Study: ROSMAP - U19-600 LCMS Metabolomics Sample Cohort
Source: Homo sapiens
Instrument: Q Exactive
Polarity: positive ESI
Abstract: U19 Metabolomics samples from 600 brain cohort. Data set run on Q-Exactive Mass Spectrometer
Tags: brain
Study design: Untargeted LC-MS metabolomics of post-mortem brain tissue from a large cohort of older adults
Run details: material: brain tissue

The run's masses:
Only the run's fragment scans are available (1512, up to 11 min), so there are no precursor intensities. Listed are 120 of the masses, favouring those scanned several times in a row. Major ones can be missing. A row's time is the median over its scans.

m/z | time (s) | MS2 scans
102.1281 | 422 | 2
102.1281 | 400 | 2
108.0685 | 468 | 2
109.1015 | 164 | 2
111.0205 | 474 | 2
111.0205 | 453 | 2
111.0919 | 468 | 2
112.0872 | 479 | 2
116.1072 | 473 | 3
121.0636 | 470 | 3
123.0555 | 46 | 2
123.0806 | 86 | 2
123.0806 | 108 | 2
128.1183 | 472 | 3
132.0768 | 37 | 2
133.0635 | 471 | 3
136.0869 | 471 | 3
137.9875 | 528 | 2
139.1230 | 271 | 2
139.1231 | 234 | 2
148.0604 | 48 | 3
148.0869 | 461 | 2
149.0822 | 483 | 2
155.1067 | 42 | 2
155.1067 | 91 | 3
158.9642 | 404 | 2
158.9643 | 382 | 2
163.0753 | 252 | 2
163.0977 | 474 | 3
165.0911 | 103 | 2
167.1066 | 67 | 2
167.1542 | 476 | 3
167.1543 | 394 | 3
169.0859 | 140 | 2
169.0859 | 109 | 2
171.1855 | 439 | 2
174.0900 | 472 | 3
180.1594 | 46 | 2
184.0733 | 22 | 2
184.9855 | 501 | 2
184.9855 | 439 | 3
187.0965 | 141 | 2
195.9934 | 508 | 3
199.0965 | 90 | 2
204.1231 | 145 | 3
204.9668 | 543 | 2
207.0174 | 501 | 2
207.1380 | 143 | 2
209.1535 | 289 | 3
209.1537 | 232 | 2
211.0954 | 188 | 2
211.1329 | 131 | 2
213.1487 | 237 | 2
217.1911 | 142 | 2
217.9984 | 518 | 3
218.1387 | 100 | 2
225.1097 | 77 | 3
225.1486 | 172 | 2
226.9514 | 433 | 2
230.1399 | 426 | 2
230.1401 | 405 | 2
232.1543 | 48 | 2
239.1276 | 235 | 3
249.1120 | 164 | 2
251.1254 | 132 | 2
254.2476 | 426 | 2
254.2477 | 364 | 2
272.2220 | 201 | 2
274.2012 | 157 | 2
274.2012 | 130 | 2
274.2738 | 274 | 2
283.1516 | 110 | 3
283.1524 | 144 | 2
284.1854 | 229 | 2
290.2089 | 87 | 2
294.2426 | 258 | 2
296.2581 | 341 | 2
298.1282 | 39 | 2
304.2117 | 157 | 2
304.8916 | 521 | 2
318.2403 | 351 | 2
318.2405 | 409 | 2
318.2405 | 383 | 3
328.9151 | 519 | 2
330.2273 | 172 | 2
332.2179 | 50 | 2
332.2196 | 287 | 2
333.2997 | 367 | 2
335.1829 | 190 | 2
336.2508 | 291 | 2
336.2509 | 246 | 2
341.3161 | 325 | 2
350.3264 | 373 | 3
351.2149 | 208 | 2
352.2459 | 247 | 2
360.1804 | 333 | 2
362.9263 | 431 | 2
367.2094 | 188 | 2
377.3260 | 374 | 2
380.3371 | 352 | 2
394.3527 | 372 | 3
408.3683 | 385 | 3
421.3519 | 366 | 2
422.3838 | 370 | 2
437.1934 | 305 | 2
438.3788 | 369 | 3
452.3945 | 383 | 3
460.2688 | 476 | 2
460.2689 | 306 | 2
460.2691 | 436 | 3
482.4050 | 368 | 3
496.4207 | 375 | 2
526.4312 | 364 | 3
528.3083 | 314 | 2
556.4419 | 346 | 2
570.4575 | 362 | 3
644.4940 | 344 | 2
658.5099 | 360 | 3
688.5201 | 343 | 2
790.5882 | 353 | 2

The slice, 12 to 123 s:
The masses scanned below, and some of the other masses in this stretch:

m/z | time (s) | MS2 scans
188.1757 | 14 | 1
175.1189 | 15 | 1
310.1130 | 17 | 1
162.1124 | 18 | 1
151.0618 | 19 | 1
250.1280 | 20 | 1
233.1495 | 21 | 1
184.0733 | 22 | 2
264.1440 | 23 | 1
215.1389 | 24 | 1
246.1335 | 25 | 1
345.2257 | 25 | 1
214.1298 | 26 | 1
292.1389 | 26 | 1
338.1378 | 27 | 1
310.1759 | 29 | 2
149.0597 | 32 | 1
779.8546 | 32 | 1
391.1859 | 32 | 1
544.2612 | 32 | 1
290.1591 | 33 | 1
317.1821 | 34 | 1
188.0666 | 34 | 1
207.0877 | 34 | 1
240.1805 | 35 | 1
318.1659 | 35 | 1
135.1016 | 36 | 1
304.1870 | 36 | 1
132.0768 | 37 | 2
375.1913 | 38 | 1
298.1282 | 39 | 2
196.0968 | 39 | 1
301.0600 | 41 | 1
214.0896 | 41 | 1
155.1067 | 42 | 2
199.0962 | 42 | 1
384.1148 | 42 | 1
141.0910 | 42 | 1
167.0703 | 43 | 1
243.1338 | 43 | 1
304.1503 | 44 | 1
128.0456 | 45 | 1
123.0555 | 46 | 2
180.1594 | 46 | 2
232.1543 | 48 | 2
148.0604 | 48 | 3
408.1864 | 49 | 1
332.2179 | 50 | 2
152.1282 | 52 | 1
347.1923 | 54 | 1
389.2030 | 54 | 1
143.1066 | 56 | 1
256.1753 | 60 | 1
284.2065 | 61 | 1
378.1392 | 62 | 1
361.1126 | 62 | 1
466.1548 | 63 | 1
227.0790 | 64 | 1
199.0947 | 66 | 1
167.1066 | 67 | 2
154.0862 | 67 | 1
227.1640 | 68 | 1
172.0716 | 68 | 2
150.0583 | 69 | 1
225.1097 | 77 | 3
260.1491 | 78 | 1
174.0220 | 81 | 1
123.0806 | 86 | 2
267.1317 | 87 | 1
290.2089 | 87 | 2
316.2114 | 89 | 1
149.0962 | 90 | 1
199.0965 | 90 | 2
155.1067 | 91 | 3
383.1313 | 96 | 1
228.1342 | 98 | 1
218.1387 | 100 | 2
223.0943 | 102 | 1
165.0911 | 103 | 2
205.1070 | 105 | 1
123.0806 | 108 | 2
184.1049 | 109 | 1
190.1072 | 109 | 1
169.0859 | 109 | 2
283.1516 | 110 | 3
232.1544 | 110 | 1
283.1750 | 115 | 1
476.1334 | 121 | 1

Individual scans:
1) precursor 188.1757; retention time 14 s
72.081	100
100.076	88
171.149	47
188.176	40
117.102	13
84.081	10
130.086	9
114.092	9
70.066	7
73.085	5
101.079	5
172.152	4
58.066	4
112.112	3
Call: Putatively N1-Acetylspermidine (C9H21N3O, [M+H]+): C(CCNC(C)=O)NCCCCN.
Peaks:
58.066 C3H8N+
70.066 C4H8N+
72.081 C4H10N+ from *CCCCN
84.081 C5H10N+
100.076 C5H10NO+ from *CCCNC(C)=O
112.112 C7H14N+ (C2H8N2O lost)
114.092 C6H12NO+ (C3H10N2 lost)
117.102 C5H13N2O+ from *NCCCNC(C)=O
171.149 C9H19N2O+ (NH3 lost)
188.176 precursor

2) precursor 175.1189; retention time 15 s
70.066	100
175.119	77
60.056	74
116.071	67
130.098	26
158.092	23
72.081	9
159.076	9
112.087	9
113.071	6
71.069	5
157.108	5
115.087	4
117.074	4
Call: Ion formula C6H15N4O2+; adduct and structure open. Likely class: Carboxylic acids and derivatives.
Peaks:
70.066 C4H8N+
72.081 C4H10N+
112.087 C5H10N3+ (CH5NO2 lost)
113.071 C5H9N2O+ (CH6N2O lost)
116.071 C5H10NO2+ (CH5N3 lost)
130.098 C5H12N3O+ (CH3NO lost)
157.108 C6H13N4O+ (H2O lost)
158.092 C6H12N3O2+ (NH3 lost)
175.119 precursor

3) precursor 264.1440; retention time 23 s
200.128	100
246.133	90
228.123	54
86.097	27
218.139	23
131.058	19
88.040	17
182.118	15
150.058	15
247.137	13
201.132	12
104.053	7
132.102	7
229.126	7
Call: Likely formula C11H21NO6 ([M+H]+, ion C11H22NO6+). Likely class: Carboxylic acids and derivatives.
Possible structures for C11H21NO6 [M+H]+ (probability):
CC(C)CC(NCC(=O)C(O)C(O)CO)C(=O)O: 19%
CC(C)CC(NCC1(O)OCC(O)C1O)C(=O)O (in silico): 6%
none of these: 75%
Peaks:
86.097 C5H12N+
88.040 C3H6NO2+
132.102 C6H14NO2+
182.118 C10H16NO2+
200.128 C10H18NO3+ (CH2O2 + H2O lost)
218.139 C10H20NO4+ (CH2O2 lost)
228.123 C11H18NO4+ (2 H2O lost)
246.133 C11H20NO5+ (H2O lost)

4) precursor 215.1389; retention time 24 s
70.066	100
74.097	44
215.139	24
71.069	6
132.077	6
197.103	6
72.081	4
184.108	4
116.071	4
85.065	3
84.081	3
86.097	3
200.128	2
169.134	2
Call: Ion formula C10H19N2O3+; adduct and structure open.
Possible structures for C10H18N2O3 [M+H]+ (probability):
H-Pro-Val-OH, CC(C)C(NC(=O)C1CCCN1)C(=O)O: 12%
none of these: 88%
Peaks:
70.066 C4H8N+
72.081 C4H10N+
74.097 C4H12N+
215.139 precursor

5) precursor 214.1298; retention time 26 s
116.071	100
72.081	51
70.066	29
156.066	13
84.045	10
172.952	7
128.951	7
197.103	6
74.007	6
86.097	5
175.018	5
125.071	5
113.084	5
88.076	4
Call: Ion formula C8H16N5O2+; adduct and structure open.
Peaks:
70.066 C4H8N+
72.081 C4H10N+
84.045 C4H6NO+
86.097 C5H12N+
88.076 C4H10NO+
116.071 C5H10NO2+ (C3H6N4 lost)
125.071 C6H9N2O+ (C2H7N3O lost)
197.103 C8H13N4O2+ (NH3 lost)

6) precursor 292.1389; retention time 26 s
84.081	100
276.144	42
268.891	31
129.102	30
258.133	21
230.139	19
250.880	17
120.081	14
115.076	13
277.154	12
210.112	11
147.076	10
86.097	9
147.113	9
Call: Ion formula C12H22NO7+; adduct and structure open.
Peaks:
84.081 C5H10N+
86.097 C5H12N+
115.076 C6H11O2+
120.081 C8H10N+
210.112 C11H16NO3+
230.139 C11H20NO4+ (CH2O3 lost)

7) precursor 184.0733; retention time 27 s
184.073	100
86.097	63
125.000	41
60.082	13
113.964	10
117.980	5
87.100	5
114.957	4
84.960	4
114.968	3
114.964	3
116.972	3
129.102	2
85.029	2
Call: Ion formula C5H15NO4P+; adduct and structure open. Likely class: Organonitrogen compounds.
Peaks:
60.082 C3H10N+
86.097 C5H12N+ (H3PO4 lost)
125.000 C2H6O4P+ (C3H9N lost)
184.073 precursor

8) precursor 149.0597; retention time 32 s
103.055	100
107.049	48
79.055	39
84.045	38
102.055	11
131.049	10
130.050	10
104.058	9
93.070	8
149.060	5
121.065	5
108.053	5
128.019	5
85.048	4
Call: Likely formula C9H8O2 ([M+H]+, ion C9H9O2+).
Peaks:
79.055 C6H7+ (C3H2O2 lost)
93.070 C7H9+ (C2O2 lost)
103.055 C8H7+ (CH2O2 lost)
107.049 C7H7O+ (C2H2O lost)
121.065 C8H9O+ (CO lost)
131.049 C9H7O+ (H2O lost)
149.060 precursor

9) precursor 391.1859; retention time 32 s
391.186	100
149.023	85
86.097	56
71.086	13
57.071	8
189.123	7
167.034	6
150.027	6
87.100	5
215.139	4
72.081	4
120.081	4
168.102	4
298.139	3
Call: Tentative formulas, best first: C20H27N2O6+, score 0.39. Fragments with one fitting formula: 149.023 C8H5O3+, 86.097 C5H12N+.

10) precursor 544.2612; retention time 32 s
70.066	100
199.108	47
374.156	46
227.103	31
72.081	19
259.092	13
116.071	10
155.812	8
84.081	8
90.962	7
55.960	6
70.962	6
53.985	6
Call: [M+H]+ of C23H37N5O10; a weak lead is CC(NC(=O)C(N)C(C)C)C(=O)N1CCCC1C(=O)NC(CCC(=O)O)C(=O)NC(CCC(=O)O)C(=O)O or something close to it. Likely class: Polypeptides.
Peaks:
70.066 C4H8N+
72.081 C4H10N+
84.081 C5H10N+
116.071 C5H10NO2+
199.108 C9H15N2O3+
227.103 C10H15N2O4+
259.092 C10H15N2O6+
374.156 C15H24N3O8+

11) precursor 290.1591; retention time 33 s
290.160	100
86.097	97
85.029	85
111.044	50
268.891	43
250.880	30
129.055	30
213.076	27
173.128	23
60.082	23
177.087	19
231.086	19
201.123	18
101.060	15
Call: Fragments are those of a acylcarnitine. Mass fits CAR 6:1;O2, C13H23NO6, as [M+H]+. The places of the oxygens and of any double bond are not determined.
Peaks:
60.082 C3H10N+
85.029 C4H5O2+
86.097 C5H12N+
101.060 C5H9O2+
111.044 C6H7O2+
129.055 C6H9O3+
213.076 C10H13O5+
231.086 C10H15O6+ (C3H9N lost)
290.160 precursor

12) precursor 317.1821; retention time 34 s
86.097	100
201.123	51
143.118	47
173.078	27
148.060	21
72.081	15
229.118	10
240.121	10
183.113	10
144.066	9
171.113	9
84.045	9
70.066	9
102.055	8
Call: Likely formula C13H24N4O5 ([M+H]+, ion C13H25N4O5+).
Peaks:
70.066 C4H8N+
72.081 C4H10N+
84.045 C4H6NO+
86.097 C5H12N+
102.055 C4H8NO2+
143.118 C7H15N2O+
144.066 C6H10NO3+
148.060 C5H10NO4+
171.113 C8H15N2O2+
183.113 C9H15N2O2+
201.123 C9H17N2O3+
229.118 C10H17N2O4+ (C3H8N2O lost)

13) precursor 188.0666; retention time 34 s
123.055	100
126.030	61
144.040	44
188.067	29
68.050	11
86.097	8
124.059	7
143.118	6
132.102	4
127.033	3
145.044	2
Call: Ion formula C6H10N3O4+; adduct and structure open. Likely class: Azoles.
Peaks:
68.050 C4H6N+
126.030 C4H4N3O2+ (C2H6O2 lost)
144.040 C4H6N3O3+ (C2H4O lost)
188.067 precursor

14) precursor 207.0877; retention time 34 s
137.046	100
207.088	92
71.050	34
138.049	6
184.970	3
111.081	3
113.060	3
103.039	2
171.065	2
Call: Likely formula C9H10N4O2 ([M+H]+, ion C9H11N4O2+). Likely class: Imidazopyrimidines.
Possible structures for C9H10N4O2 [M+H]+ (probability):
CC(=O)CCn1cnc2c(=O)[nH]cnc21 (in silico): 13%
CC(=O)CCn1cnc2nc[nH]c(=O)c21 (in silico): 7%
9-(oxolan-2-yl)-1H-purin-6-one, O=c1[nH]cnc2c1ncn2C1CCCO1: 4%
none of these: 76%
Peaks:
71.050 C4H7O+
137.046 C5H5N4O+ (C4H6O lost)
207.088 precursor

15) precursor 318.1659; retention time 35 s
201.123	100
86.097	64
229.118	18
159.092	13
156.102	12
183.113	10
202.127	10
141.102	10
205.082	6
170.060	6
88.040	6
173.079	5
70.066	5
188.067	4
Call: Likely formula C13H23N3O6 ([M+H]+, ion C13H24N3O6+). Likely class: Polypeptides.
Possible structures for C13H23N3O6 [M+H]+ (probability):
Asp-Ile-Ala, CCC(C)C(NC(=O)C(N)CC(=O)O)C(=O)NC(C)C(=O)O: 30%
Ile-Asp-Ala, CCC(C)C(N)C(=O)NC(CC(=O)O)C(=O)NC(C)C(=O)O: 4%
none of these: 66%
Peaks:
70.066 C4H8N+
86.097 C5H12N+
88.040 C3H6NO2+
141.102 C7H13N2O+
156.102 C8H14NO2+
159.092 C10H11N2+
170.060 C11H8NO+
183.113 C9H15N2O2+
188.067 C6H10N3O4+
201.123 C9H17N2O3+
205.082 C7H13N2O5+
229.118 C10H17N2O4+ (C3H7NO2 lost)

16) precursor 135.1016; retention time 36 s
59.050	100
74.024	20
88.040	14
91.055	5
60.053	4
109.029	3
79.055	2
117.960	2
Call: Likely formula C6H14O3 ([M+H]+, ion C6H15O3+). Likely class: Organooxygen compounds.
Peaks:
59.050 C3H7O+ (C3H8O2 lost)

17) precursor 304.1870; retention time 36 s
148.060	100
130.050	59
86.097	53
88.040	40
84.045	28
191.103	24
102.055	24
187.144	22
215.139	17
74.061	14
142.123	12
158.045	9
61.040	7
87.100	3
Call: Likely formula C13H25N3O5 ([M+H]+, ion C13H26N3O5+). Likely class: Polypeptides.
Peaks:
74.061 C3H8NO+
84.045 C4H6NO+
86.097 C5H12N+
88.040 C3H6NO2+
102.055 C4H8NO2+
130.050 C5H8NO3+
142.123 C8H16NO+
148.060 C5H10NO4+
158.045 C6H8NO4+
187.144 C9H19N2O2+
191.103 C7H15N2O4+
215.139 C10H19N2O3+ (C3H7NO2 lost)

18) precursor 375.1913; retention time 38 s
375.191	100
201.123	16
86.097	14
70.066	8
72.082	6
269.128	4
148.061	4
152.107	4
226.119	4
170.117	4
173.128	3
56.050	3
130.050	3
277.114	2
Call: Tentative composition C20H27N2O5+.
Peaks:
56.050 C3H6N+
70.066 C4H8N+
72.082 C4H10N+
86.097 C5H12N+
130.050 C5H8NO3+
148.061 C5H10NO4+
152.107 C9H14NO+
170.117 C9H16NO2+
173.128 C8H17N2O2+
201.123 C9H17N2O3+
269.128 C16H17N2O2+
375.191 precursor

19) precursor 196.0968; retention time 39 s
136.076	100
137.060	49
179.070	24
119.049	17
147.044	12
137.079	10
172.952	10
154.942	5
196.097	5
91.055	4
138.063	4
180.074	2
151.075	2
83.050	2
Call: [M+H]+ of C10H13NO3. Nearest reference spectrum Tyrosine methyl ester, c1cc(O)ccc1CC(N)C(=O)OC; the fit is partial, so an isomer is as likely.
Peaks:
91.055 C7H7+
119.049 C8H7O+ (C2H7NO2 lost)
136.076 C8H10NO+ (C2H4O2 lost)
137.060 C8H9O2+ (C2H5NO lost)
147.044 C9H7O2+
151.075 C9H11O2+ (CH3NO lost)
179.070 C10H11O3+ (NH3 lost)
196.097 precursor

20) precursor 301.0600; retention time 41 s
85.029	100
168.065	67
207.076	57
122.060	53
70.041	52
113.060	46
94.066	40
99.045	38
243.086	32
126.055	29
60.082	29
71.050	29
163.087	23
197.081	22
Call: Likely Tazobactam, CC1(Cn2ccnn2)C(C(=O)O)N2C(=O)CC2S1(=O)=O (C10H12N4O5S, [M+H]+). Likely class: Carboxylic acids and derivatives.
Possible structures for C10H12N4O5S [M+H]+ (probability):
Tazobactam, CC1(Cn2ccnn2)C(C(=O)O)N2C(=O)CC2S1(=O)=O: 80%
CC1(n2ccnn2)CS(=O)(=O)C2CC(=O)N2C1C(=O)O: 5%
CC1C(=O)N2C(C(=O)O)C(C)(n3ccnn3)S(=O)(=O)C12: 5%
none of these: 10%
Peaks:
71.050 C4H7O+
85.029 C4H5O2+
94.066 C6H8N+
99.045 C5H7O2+
113.060 C6H9O2+
122.060 C7H8NO+
126.055 C6H8NO2+
163.087 C9H11N2O+
168.065 C8H10NO3+
197.081 C8H11N3O3+•
207.076 C10H11N2O3+ (H2N2O2S lost)
243.086 C9H13N3O5+•

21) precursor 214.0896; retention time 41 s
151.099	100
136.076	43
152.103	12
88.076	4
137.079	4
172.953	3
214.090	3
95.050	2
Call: Likely formula C10H15NO2S ([M+H]+, ion C10H16NO2S+). Likely class: Pyridines and derivatives.
Possible structures for C10H15NO2S [M+H]+ (probability):
4-methoxy-3,5-dimethyl-2-(methylsulfinylmethyl)pyridine, COc1c(C)cnc(CS(C)=O)c1C: 15%
none of these: 85%
Peaks:
88.076 C4H10NO+
136.076 C8H10NO+ (C2H6OS lost)
151.099 C9H13NO+•
214.090 precursor

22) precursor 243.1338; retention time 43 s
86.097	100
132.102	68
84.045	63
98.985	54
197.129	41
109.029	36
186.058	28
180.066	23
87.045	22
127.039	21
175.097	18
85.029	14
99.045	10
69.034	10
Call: Ion formula C11H19N2O4+; adduct and structure open. This scan alone may not settle the call.
Peaks:
69.034 C4H5O+
84.045 C4H6NO+
85.029 C4H5O2+
86.097 C5H12N+
87.045 C4H7O2+
99.045 C5H7O2+
109.029 C6H5O2+
127.039 C6H7O3+
132.102 C6H14NO2+
175.097 C8H15O4+ (C3H4N2 lost)
180.066 C9H10NO3+
197.129 C10H17N2O2+ (CH2O2 lost)

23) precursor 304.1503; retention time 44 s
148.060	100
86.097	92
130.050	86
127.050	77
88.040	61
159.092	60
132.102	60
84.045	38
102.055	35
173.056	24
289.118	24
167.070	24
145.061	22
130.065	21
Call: Likely formula C12H21N3O6 ([M+H]+, ion C12H22N3O6+).
Possible structures for C12H21N3O6 [M+H]+ (probability):
Gly-Asp-Ile, CCC(C)C(NC(=O)C(CC(=O)O)NC(=O)CN)C(=O)O: 11%
Gly-Asp-Leu, CC(C)CC(NC(=O)C(CC(=O)O)NC(=O)CN)C(=O)O: 7%
none of these: 82%
Peaks:
84.045 C4H6NO+
86.097 C5H12N+
88.040 C3H6NO2+
102.055 C4H8NO2+
127.050 C5H7N2O2+
130.050 C5H8NO3+
130.065 C9H8N+
132.102 C6H14NO2+
145.061 C5H9N2O3+
148.060 C5H10NO4+
159.092 C10H11N2+
167.070 C9H11O3+
173.056 C6H9N2O4+

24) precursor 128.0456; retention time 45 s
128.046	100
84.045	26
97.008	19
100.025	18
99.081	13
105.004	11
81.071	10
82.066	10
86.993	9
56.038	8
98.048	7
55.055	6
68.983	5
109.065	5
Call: Ion formula C4H6N3O2+; adduct and structure open. Possibly formed in the source.

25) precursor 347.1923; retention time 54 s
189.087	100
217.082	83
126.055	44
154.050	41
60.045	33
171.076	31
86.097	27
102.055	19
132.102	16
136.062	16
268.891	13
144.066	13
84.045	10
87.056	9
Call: Likely formula C14H26N4O6 ([M+H]+, ion C14H27N4O6+).
Peaks:
60.045 C2H6NO+
84.045 C4H6NO+
86.097 C5H12N+
87.056 C3H7N2O+
102.055 C4H8NO2+
126.055 C6H8NO2+
132.102 C6H14NO2+
136.062 C4H10NO4+
144.066 C6H10NO3+
154.050 C7H8NO3+
171.076 C7H11N2O3+
189.087 C7H13N2O4+
217.082 C8H13N2O5+

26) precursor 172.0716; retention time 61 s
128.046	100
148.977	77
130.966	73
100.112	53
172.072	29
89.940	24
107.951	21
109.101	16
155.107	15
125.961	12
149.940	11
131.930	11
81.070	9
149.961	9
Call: Likely Metronidazole, Cc1ncc([N+](=O)[O-])n1CCO (C6H9N3O3, [M+H]+). Much of the strong signal is not assigned to this ion.

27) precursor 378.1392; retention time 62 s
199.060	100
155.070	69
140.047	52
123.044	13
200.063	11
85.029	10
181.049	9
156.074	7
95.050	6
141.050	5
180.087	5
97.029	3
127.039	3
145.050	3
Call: Glucosyringic acid, COc1cc(C(=O)O)cc(OC)c1OC1OC(CO)C(O)C(O)C1O or a close isomer (C15H20O10, [M+NH4]+). Likely class: Tannins.
Possible structures for C15H20O10 [M+NH4]+ (probability):
Glucosyringic acid, COc1cc(C(=O)O)cc(OC)c1OC1OC(CO)C(O)C(O)C1O: 40%
Benzoic acid + 1O, 2MeO, O-Hex, COc1cc(C(=O)OC2OC(CO)C(O)C(O)C2O)cc(OC)c1O: 12%
none of these: 48%
Peaks:
85.029 C4H5O2+
95.050 C6H7O+
123.044 C7H7O2+
140.047 C7H8O3+•
155.070 C8H11O3+
180.087 C6H14NO5+
181.049 C9H9O4+
199.060 C9H11O5+

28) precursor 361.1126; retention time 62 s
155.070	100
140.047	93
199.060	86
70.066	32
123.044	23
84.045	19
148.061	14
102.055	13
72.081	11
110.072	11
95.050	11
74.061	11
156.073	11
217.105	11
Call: Appears at about the same time as scan 27, and together they fit one molecule, C15H20O10, as [M+NH4]+ there and [M+H]+ here. Going by this scan only: Precursor loses C6H10O5 to 199.060. Fragments with one fitting formula: 155.070 C8H11O3+, 148.061 C5H10NO4+, 123.044 C7H7O2+, 110.072 C5H8N3+, 102.055 C4H8NO2+, 95.050 C6H7O+, 84.045 C4H6NO+, 74.061 C3H8NO+.

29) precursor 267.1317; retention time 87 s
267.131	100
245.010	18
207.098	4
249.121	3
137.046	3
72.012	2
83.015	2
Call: Precursor loses H2O to 249.121.

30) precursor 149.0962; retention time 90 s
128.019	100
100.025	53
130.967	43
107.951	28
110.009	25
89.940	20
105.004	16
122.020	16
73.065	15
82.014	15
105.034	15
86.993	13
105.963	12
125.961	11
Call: Tentative composition C10H13O+. Much of the strong signal is not assigned to this ion.

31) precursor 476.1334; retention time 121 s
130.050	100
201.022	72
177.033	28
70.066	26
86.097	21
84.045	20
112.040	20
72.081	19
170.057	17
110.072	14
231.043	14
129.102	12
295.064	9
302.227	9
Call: Likely formula C18H25N3O10S ([M+H]+, ion C18H26N3O10S+). Likely class: Carboxylic acids and derivatives. This scan alone may not settle the call.
Peaks:
70.066 C4H8N+
72.081 C4H10N+
84.045 C4H6NO+
86.097 C5H12N+
110.072 C5H8N3+
112.040 C5H6NO2+
129.102 C6H13N2O+
130.050 C5H8NO3+
170.057 C6H8N3O3+
201.022 C8H9O4S+
295.064 C14H15O5S+

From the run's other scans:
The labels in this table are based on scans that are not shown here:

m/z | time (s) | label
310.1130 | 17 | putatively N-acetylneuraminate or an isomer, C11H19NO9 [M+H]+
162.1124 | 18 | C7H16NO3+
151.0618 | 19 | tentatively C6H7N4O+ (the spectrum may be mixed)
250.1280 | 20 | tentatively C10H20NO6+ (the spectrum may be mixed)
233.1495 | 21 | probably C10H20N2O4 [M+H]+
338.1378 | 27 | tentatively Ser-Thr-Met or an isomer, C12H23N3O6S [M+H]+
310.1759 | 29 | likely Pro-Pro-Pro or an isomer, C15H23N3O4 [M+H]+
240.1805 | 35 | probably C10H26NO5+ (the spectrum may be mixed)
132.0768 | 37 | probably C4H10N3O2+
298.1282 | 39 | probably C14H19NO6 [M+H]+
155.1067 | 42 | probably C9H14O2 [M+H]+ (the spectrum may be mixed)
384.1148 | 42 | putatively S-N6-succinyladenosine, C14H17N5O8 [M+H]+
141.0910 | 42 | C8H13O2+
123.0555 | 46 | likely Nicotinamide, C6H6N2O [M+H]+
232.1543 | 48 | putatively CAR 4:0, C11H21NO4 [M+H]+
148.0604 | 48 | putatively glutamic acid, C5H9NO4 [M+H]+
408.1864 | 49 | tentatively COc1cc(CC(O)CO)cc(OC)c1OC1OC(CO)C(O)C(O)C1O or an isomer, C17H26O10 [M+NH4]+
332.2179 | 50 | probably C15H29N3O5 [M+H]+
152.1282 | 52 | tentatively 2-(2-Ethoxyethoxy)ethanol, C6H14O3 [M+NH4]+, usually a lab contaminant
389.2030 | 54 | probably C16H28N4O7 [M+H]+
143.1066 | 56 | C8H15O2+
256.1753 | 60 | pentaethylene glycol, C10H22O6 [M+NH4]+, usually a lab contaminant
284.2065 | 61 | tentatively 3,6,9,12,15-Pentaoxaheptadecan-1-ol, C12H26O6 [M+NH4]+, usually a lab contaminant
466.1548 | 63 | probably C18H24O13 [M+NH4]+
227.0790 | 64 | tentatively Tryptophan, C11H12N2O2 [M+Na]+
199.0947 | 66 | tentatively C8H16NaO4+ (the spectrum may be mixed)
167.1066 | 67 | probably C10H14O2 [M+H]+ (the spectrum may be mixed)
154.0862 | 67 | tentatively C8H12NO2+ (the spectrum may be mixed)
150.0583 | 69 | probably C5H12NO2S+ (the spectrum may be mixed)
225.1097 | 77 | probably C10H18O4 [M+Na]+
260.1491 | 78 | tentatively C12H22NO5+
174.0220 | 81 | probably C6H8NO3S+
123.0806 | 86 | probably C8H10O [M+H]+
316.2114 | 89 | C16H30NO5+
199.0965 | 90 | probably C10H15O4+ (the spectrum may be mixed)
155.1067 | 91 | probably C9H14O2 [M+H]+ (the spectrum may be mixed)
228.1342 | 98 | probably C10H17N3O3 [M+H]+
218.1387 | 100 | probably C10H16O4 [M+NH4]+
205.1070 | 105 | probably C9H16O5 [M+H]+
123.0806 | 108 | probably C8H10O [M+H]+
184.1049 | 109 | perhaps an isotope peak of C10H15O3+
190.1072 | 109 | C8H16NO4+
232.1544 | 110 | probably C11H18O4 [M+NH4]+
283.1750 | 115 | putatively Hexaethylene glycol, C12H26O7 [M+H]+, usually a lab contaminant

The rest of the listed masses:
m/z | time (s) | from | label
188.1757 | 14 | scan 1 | putatively N1-Acetylspermidine, C9H21N3O [M+H]+
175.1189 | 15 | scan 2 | C6H15N4O2+
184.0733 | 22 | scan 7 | C5H15NO4P+
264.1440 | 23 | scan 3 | probably C11H21NO6 [M+H]+
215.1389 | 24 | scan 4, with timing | probably [M+H-H2O]+ of the molecule that gives 233.1495 (C10H20N2O4)
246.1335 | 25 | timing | probably [M+H-H2O]+ of the molecule that gives 264.1440 (C11H21NO6)
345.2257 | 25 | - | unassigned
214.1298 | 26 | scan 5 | C8H16N5O2+
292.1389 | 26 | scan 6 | C12H22NO7+
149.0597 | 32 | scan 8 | probably C9H8O2 [M+H]+
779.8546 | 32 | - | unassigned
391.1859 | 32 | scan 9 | unassigned
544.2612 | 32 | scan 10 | tentatively CC(NC(=O)C(N)C(C)C)C(=O)N1CCCC1C(=O)NC(CCC(=O)O)C(=O)NC(CCC(=O)O)C(=O)O or an isomer, C23H37N5O10 [M+H]+
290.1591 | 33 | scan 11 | CAR 6:1;O2, C13H23NO6 [M+H]+
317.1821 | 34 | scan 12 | probably C13H24N4O5 [M+H]+
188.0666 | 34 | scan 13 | C6H10N3O4+
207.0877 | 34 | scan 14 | probably C9H10N4O2 [M+H]+
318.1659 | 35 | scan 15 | probably C13H23N3O6 [M+H]+
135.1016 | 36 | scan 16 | probably C6H14O3 [M+H]+
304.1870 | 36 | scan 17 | probably C13H25N3O5 [M+H]+
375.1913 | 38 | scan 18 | tentatively C20H27N2O5+
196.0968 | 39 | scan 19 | tentatively Tyrosine methyl ester or an isomer, C10H13NO3 [M+H]+
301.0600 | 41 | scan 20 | likely Tazobactam, C10H12N4O5S [M+H]+
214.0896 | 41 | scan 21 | probably C10H15NO2S [M+H]+
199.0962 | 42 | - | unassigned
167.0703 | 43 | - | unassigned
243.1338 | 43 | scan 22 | probably C11H19N2O4+
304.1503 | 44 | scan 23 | probably C12H21N3O6 [M+H]+
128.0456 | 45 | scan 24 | probably C4H6N3O2+
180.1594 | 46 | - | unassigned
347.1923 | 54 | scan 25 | probably C14H26N4O6 [M+H]+
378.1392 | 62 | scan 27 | Glucosyringic acid or an isomer, C15H20O10 [M+NH4]+
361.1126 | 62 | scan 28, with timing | probably [M+H]+ of the molecule that gives 378.1392 (Glucosyringic acid or an isomer)
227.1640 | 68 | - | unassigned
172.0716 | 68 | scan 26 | likely Metronidazole, C6H9N3O3 [M+H]+ (the spectrum may be mixed)
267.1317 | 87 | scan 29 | unassigned
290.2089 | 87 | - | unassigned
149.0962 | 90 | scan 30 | tentatively C10H13O+ (the spectrum may be mixed)
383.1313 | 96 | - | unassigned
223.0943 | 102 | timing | probably [M+Na]+ of the molecule that gives 218.1387 (C10H16O4)
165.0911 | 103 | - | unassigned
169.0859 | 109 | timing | probably [M+H-2H2O]+ of the molecule that gives 205.1070 (C9H16O5)
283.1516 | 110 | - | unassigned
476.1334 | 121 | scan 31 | probably C18H25N3O10S [M+H]+

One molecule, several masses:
- At 21 s, 2 masses probably come from one molecule, C10H20N2O4: 233.1495 [M+H]+ and 215.1389 [M+H-H2O]+.
- At 23 s, 2 masses probably come from one molecule, C11H21NO6: 264.1440 [M+H]+ and 246.1335 [M+H-H2O]+.
- At 62 s, 2 masses probably come from one molecule, Glucosyringic acid or an isomer (C15H20O10): 378.1392 [M+NH4]+ and 361.1126 [M+H]+.
- At 100 s, 2 masses probably come from one molecule, C10H16O4: 218.1387 [M+NH4]+ and 223.0943 [M+Na]+.
- At 105 s, 2 masses probably come from one molecule, C9H16O5: 205.1070 [M+H]+ and 169.0859 [M+H-2H2O]+.